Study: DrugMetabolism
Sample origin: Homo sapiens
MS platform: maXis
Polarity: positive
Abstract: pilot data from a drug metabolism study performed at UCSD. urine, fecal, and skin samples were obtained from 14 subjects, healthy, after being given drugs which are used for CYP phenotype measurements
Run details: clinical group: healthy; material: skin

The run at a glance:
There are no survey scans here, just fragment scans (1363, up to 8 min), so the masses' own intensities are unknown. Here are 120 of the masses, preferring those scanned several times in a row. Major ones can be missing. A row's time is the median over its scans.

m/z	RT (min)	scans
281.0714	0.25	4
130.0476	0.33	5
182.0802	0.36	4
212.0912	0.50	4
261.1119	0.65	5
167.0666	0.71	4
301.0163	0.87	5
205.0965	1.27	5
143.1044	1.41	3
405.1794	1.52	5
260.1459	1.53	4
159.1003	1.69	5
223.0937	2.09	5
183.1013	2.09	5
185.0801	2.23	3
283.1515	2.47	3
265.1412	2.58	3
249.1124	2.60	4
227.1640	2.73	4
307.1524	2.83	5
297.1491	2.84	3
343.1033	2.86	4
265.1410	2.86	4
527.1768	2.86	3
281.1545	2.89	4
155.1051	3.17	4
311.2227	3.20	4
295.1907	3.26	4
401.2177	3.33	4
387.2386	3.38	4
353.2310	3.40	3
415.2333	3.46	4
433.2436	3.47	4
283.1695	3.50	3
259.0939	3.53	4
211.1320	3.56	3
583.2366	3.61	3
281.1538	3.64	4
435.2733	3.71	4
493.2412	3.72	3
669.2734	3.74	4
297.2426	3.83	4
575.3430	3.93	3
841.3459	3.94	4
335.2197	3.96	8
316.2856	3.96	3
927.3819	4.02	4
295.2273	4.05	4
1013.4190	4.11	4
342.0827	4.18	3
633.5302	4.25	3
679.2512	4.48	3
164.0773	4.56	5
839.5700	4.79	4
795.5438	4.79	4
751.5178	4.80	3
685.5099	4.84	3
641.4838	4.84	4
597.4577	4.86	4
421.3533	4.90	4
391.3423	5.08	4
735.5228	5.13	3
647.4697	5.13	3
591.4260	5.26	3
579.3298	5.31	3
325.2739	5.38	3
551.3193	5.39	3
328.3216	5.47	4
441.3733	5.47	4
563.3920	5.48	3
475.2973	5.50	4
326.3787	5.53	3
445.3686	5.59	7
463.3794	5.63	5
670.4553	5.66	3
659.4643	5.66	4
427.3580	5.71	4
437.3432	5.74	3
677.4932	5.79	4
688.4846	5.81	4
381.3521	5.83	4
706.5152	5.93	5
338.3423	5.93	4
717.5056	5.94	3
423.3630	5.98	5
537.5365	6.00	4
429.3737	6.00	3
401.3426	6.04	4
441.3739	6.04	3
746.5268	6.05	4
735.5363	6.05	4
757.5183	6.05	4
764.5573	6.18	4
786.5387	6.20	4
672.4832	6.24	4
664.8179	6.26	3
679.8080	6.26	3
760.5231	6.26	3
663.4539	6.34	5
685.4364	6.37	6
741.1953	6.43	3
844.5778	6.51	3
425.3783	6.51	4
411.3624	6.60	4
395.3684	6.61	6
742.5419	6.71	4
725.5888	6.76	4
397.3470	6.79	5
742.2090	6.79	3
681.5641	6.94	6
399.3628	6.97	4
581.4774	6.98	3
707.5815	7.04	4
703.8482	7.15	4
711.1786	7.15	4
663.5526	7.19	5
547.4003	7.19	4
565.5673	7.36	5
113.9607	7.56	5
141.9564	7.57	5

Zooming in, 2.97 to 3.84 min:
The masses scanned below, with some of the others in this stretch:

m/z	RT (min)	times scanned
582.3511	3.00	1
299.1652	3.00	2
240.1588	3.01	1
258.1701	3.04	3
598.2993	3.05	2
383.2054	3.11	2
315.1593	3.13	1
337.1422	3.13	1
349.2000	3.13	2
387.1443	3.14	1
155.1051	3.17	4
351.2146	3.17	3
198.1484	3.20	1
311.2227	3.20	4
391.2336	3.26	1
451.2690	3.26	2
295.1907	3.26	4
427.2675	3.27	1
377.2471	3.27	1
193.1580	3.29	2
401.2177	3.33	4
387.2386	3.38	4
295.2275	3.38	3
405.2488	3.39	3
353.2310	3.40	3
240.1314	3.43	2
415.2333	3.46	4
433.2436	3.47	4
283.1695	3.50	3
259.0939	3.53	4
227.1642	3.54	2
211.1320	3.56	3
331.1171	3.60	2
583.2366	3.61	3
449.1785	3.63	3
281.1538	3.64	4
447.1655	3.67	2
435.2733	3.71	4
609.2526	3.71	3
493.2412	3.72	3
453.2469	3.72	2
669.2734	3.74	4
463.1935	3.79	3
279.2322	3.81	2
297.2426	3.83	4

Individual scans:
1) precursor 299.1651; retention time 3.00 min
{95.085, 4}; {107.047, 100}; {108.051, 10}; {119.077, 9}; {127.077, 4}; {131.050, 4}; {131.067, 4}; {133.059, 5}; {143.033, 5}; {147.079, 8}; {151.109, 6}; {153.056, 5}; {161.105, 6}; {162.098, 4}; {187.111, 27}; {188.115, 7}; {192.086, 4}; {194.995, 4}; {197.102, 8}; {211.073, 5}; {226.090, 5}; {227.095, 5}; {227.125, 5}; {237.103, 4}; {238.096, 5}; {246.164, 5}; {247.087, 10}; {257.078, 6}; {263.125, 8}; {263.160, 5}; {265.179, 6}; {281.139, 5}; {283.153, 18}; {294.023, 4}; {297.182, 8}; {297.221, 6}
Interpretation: Ion formula C19H23O3+; adduct and structure open. Much of the strong signal is not assigned to this ion.

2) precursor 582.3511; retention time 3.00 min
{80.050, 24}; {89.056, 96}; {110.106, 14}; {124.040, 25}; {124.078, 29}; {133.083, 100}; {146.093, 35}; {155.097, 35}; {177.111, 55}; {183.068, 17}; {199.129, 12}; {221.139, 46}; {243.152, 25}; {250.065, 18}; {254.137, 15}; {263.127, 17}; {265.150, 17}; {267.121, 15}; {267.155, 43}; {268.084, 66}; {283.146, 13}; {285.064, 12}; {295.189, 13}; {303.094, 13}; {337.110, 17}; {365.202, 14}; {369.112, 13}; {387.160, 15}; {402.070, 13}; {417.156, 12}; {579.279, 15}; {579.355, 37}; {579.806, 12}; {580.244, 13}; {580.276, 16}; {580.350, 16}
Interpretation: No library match. Formula: undetermined. Fragments with one fitting formula: 80.050 C5H6N+.

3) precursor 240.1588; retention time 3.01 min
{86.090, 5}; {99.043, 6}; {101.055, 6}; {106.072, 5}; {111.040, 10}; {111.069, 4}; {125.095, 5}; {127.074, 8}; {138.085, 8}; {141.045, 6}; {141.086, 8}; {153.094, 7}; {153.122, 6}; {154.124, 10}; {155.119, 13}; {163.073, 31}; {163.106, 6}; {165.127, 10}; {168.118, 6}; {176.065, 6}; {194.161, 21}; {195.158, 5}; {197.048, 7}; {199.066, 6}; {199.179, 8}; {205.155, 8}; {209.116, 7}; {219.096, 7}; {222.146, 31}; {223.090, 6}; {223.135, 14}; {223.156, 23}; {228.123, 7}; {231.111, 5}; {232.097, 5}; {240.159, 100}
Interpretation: Best ion formula, uncertain: C13H22NO3+.

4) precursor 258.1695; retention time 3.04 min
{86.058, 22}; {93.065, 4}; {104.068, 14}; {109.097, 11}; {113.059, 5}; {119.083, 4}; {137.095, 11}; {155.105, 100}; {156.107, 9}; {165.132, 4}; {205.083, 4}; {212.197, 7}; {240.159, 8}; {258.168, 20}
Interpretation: Best ion formula, uncertain: C13H24NO4+.
Assigned peaks: 258.168 = precursor | 240.159 = C13H22NO3+ loss of H2O | 155.105 = C9H15O2+ loss of C4H9NO2 | 137.095 = C9H13O+ loss of C4H11NO3 | 113.059 = C6H9O2+ loss of C7H15NO2

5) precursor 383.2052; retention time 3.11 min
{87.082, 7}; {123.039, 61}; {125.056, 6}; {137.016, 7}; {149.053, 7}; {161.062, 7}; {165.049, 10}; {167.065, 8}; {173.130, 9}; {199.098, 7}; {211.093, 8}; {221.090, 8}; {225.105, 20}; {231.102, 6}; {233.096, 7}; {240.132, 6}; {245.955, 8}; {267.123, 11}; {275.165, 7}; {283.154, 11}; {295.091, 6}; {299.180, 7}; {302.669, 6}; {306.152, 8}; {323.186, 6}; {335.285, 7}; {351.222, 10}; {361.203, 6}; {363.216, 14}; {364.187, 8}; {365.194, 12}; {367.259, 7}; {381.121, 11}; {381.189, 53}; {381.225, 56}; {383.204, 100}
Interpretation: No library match. Formula: undetermined. Losses from the precursor: H2O to 365.194. Fragments with one fitting formula: 87.082 C5H11O+.

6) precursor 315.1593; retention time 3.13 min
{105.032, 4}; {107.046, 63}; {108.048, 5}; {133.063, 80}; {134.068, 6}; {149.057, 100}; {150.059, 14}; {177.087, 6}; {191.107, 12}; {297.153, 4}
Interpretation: Tentatively Platyphyllonol, O=C(CCc1ccc(O)cc1)CC(O)CCc1ccc(O)cc1 or a related isomer (C19H22O4, [M+H]+). A better scan would help confirm this.
Chance of each structure for C19H22O4 [M+H]+: Platyphyllonol, O=C(CCc1ccc(O)cc1)CC(O)CCc1ccc(O)cc1: 0.14 | Oc1ccc(C=CCCC(O)CCc2ccc(O)c(O)c2)cc1: 0.05 | something else: 0.81
Assigned peaks: 191.107 = C12H15O2+ loss of C7H8O2 | 149.057 = C9H9O2+ loss of C10H14O2 | 133.063 = C9H9O+ loss of C10H14O3 | 105.032 = C7H5O+

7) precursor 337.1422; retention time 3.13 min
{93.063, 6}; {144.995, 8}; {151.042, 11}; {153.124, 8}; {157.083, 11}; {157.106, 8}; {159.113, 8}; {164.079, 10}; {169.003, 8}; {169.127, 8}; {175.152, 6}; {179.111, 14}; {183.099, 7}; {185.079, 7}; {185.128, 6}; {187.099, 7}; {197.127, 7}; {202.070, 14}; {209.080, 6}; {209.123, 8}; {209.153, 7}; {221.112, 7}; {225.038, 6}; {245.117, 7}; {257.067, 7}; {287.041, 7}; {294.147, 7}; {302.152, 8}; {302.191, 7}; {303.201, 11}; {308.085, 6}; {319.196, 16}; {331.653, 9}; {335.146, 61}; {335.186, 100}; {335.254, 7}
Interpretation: Appears at about the same time as scan 6, and together they fit one molecule, C19H22O4, as [M+H]+ there and [M+Na]+ here. The ion is then C19H22NaO4+.

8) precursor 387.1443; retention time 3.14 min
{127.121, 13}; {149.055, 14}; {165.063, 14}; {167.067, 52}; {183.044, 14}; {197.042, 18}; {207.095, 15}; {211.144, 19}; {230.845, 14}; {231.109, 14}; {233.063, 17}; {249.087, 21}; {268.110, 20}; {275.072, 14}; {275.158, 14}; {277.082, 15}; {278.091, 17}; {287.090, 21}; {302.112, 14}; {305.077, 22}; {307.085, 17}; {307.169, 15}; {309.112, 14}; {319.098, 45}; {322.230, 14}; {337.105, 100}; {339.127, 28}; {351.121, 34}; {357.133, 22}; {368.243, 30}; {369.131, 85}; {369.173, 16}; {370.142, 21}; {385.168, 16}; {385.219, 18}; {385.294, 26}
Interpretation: Best ion formula, uncertain: C21H23O7+.
Assigned peaks: 369.131 = C21H21O6+ loss of H2O | 357.133 = C20H21O6+ loss of CH2O | 351.121 = C21H19O5+ loss of 2 H2O | 337.105 = C20H17O5+ | 319.098 = C20H15O4+ | 309.112 = C19H17O4+ loss of C2H6O3 | 305.077 = C19H13O4+ | 287.090 = C16H15O5+ loss of C5H8O2 | 277.082 = C18H13O3+ | 275.072 = C18H11O3+ | 233.063 = C9H13O7+ loss of C12H10 | 197.042 = C9H9O5+ loss of C12H14O2 | 183.044 = C12H7O2+

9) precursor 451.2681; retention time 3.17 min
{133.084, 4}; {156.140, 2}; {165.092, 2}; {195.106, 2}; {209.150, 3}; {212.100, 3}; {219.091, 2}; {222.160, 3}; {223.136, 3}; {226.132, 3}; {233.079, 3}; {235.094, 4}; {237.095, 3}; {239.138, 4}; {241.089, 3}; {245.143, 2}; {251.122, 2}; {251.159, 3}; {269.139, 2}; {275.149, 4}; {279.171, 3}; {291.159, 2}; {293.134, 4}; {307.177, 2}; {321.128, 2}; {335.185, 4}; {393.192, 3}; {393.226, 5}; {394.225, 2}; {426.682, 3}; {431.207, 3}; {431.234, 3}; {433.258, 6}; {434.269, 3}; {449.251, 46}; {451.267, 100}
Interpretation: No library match. Ranked ion formulas (unconfirmed): C26H35N4O3+ 0.10. Losses from the precursor: H2O to 433.258.

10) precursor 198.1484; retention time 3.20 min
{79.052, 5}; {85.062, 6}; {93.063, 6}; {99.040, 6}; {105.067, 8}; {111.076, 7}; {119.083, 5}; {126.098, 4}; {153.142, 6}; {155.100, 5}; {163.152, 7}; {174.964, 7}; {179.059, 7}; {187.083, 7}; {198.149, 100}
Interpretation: Best ion formula, uncertain: C11H20NO2+. A better scan would help confirm this.

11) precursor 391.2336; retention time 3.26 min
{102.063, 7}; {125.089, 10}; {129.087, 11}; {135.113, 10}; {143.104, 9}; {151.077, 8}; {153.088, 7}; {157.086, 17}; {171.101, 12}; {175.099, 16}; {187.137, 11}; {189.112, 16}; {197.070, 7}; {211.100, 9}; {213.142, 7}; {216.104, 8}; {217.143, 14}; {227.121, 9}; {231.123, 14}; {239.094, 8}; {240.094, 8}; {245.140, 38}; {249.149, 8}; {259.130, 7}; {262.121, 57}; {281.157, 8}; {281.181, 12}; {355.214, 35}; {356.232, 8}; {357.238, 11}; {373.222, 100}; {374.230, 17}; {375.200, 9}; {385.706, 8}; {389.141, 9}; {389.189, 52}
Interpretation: Ion formula C19H35O8+; adduct and structure open. A better scan would help confirm this.

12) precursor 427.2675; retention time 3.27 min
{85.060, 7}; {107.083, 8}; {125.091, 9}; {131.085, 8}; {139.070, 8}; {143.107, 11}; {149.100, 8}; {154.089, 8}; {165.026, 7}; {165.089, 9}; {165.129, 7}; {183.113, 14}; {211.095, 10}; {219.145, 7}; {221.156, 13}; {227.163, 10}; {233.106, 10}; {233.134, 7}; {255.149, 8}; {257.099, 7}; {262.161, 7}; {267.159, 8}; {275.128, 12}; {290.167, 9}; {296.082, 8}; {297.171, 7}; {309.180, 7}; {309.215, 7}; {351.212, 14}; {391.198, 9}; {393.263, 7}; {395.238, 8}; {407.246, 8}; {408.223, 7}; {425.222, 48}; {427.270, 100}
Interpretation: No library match. Formula: undetermined. Losses from the precursor: CH4O to 395.238. Fragments with one fitting formula: 143.107 C8H15O2+.

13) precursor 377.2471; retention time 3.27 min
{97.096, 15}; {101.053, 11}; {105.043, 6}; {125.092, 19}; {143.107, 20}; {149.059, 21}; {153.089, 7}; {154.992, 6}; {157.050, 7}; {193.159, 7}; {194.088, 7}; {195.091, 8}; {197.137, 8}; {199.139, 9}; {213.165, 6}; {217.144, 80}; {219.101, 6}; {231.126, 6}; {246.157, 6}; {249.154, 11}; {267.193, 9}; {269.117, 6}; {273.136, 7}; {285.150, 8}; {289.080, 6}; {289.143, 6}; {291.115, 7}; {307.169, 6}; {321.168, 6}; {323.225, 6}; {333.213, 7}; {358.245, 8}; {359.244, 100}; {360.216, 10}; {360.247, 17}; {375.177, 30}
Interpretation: Best ion formula, uncertain: C24H34NaO2+. Another ion of the same compound would help confirm this. Much of the strong signal is not assigned to this ion.

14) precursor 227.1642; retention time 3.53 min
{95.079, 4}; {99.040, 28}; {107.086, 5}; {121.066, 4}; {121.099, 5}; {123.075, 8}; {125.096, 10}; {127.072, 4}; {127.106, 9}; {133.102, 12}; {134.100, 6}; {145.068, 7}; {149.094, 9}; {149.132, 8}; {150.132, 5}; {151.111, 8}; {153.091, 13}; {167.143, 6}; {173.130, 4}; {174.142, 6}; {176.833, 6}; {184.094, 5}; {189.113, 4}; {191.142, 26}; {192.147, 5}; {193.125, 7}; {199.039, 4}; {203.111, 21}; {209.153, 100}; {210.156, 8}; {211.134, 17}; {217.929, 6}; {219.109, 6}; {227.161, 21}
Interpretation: Likely formula C13H22O3 ([M+H]+, ion C13H23O3+).
Assigned peaks: 227.161 = precursor | 211.134 = C12H19O3+ loss of CH4 | 209.153 = C13H21O2+ loss of H2O | 191.142 = C13H19O+ loss of 2 H2O | 167.143 = C11H19O+ loss of C2H4O2 | 153.091 = C9H13O2+ loss of C4H10O | 151.111 = C10H15O+ loss of C3H8O2 | 149.132 = C11H17+ loss of C2H6O3 | 149.094 = C10H13O+ | 133.102 = C10H13+ | 125.096 = C8H13O+ loss of C5H10O2 | 121.099 = C9H13+ loss of C4H10O3 | 107.086 = C8H11+ loss of C5H12O3

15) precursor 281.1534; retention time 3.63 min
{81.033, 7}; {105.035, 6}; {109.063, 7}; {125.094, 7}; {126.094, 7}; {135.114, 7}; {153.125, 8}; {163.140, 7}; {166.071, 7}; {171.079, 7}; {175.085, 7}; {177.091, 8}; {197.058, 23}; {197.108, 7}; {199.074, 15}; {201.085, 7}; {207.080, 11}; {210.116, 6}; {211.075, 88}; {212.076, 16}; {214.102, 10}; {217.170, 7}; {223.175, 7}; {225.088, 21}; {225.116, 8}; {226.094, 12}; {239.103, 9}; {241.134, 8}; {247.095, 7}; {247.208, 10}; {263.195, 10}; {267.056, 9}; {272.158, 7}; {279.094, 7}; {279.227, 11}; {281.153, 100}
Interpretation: Likely formula C19H20O2 ([M+H]+, ion C19H21O2+).
Chance of each structure for C19H20O2 [M+H]+: 4-O-Methylhonokiol, C=CCc1ccc(O)c(-c2ccc(OC)c(CC=C)c2)c1: 0.33 | 3-(4-methoxy-3-prop-2-enylphenyl)-4-prop-2-enylphenol, C=CCc1cc(-c2cc(O)ccc2CC=C)ccc1OC: 0.05 | 4-(2-methoxy-3-prop-2-enylphenyl)-2-prop-2-enylphenol, C=CCc1cc(-c2cccc(CC=C)c2OC)ccc1O: 0.05 | [1,1'-Biphenyl]-4-ol, 2'-methoxy-3,5'-di-2-propenyl-, C=CCc1ccc(OC)c(-c2ccc(O)c(CC=C)c2)c1: 0.04 | 4-(4-methoxy-3-prop-2-enylphenyl)-2-prop-2-enylphenol, C=CCc1cc(-c2ccc(OC)c(CC=C)c2)ccc1O: 0.03 | something else: 0.50
Assigned peaks: 281.153 = precursor | 211.075 = C14H11O2+ loss of C5H10 | 207.080 = C15H11O+ loss of C4H10O | 199.074 = C13H11O2+ loss of C6H10 | 197.058 = C13H9O2+ loss of C6H12 | 177.091 = C11H13O2+ loss of C8H8 | 171.079 = C12H11O+ loss of C7H10O | 125.094 = C8H13O+ loss of C11H8O | 109.063 = C7H9O+ loss of C12H12O | 81.033 = C5H5O+

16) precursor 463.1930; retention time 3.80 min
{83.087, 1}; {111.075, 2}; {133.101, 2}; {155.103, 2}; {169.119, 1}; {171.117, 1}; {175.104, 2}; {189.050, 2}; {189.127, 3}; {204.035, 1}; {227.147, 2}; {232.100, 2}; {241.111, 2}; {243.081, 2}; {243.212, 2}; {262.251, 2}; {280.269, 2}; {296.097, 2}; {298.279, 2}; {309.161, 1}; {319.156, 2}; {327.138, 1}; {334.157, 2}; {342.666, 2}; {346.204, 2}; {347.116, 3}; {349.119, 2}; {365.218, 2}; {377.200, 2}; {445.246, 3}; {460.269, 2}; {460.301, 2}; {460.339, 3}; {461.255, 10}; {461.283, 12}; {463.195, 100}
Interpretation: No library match. Formula: undetermined. Losses from the precursor: H3PO4 to 365.218. Fragments with one fitting formula: 133.101 C10H13+.

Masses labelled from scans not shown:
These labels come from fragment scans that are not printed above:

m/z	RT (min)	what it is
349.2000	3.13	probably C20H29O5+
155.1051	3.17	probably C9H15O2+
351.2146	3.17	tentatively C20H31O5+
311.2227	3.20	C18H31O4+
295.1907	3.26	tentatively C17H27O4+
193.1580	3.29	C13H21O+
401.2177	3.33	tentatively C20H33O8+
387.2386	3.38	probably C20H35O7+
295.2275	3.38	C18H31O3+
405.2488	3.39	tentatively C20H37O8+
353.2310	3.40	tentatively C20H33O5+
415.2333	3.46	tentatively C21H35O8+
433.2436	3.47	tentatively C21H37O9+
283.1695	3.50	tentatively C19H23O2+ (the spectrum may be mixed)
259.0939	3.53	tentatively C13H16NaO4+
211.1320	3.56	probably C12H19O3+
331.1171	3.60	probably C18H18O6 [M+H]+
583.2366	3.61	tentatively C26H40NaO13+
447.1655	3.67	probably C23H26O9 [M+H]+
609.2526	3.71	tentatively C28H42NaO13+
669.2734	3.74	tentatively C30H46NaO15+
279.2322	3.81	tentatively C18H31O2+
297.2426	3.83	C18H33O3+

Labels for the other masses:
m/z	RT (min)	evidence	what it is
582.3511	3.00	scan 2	unknown
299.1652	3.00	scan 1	probably C19H23O3+ (the spectrum may be mixed)
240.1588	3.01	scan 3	tentatively C13H22NO3+
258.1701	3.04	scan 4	tentatively C13H24NO4+
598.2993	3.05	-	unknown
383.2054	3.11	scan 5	unknown
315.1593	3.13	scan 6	tentatively Platyphyllonol or an isomer, C19H22O4 [M+H]+
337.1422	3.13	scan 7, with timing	probably [M+Na]+ of the molecule that gives 315.1593 (tentatively Platyphyllonol or an isomer)
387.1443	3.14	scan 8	tentatively C21H23O7+
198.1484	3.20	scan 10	tentatively C11H20NO2+
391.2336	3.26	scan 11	probably C19H35O8+
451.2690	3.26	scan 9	unknown
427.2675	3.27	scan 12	unknown
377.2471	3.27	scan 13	tentatively C24H34NaO2+ (the spectrum may be mixed)
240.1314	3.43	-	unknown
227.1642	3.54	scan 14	probably C13H22O3 [M+H]+
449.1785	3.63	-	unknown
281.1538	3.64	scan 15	probably C19H20O2 [M+H]+
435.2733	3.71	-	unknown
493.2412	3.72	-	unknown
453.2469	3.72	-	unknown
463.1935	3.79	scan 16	unknown

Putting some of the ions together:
- At 3.13 min, 2 masses probably come from one molecule, tentatively Platyphyllonol or an isomer (C19H22O4): 315.1593 [M+H]+ and 337.1422 [M+Na]+.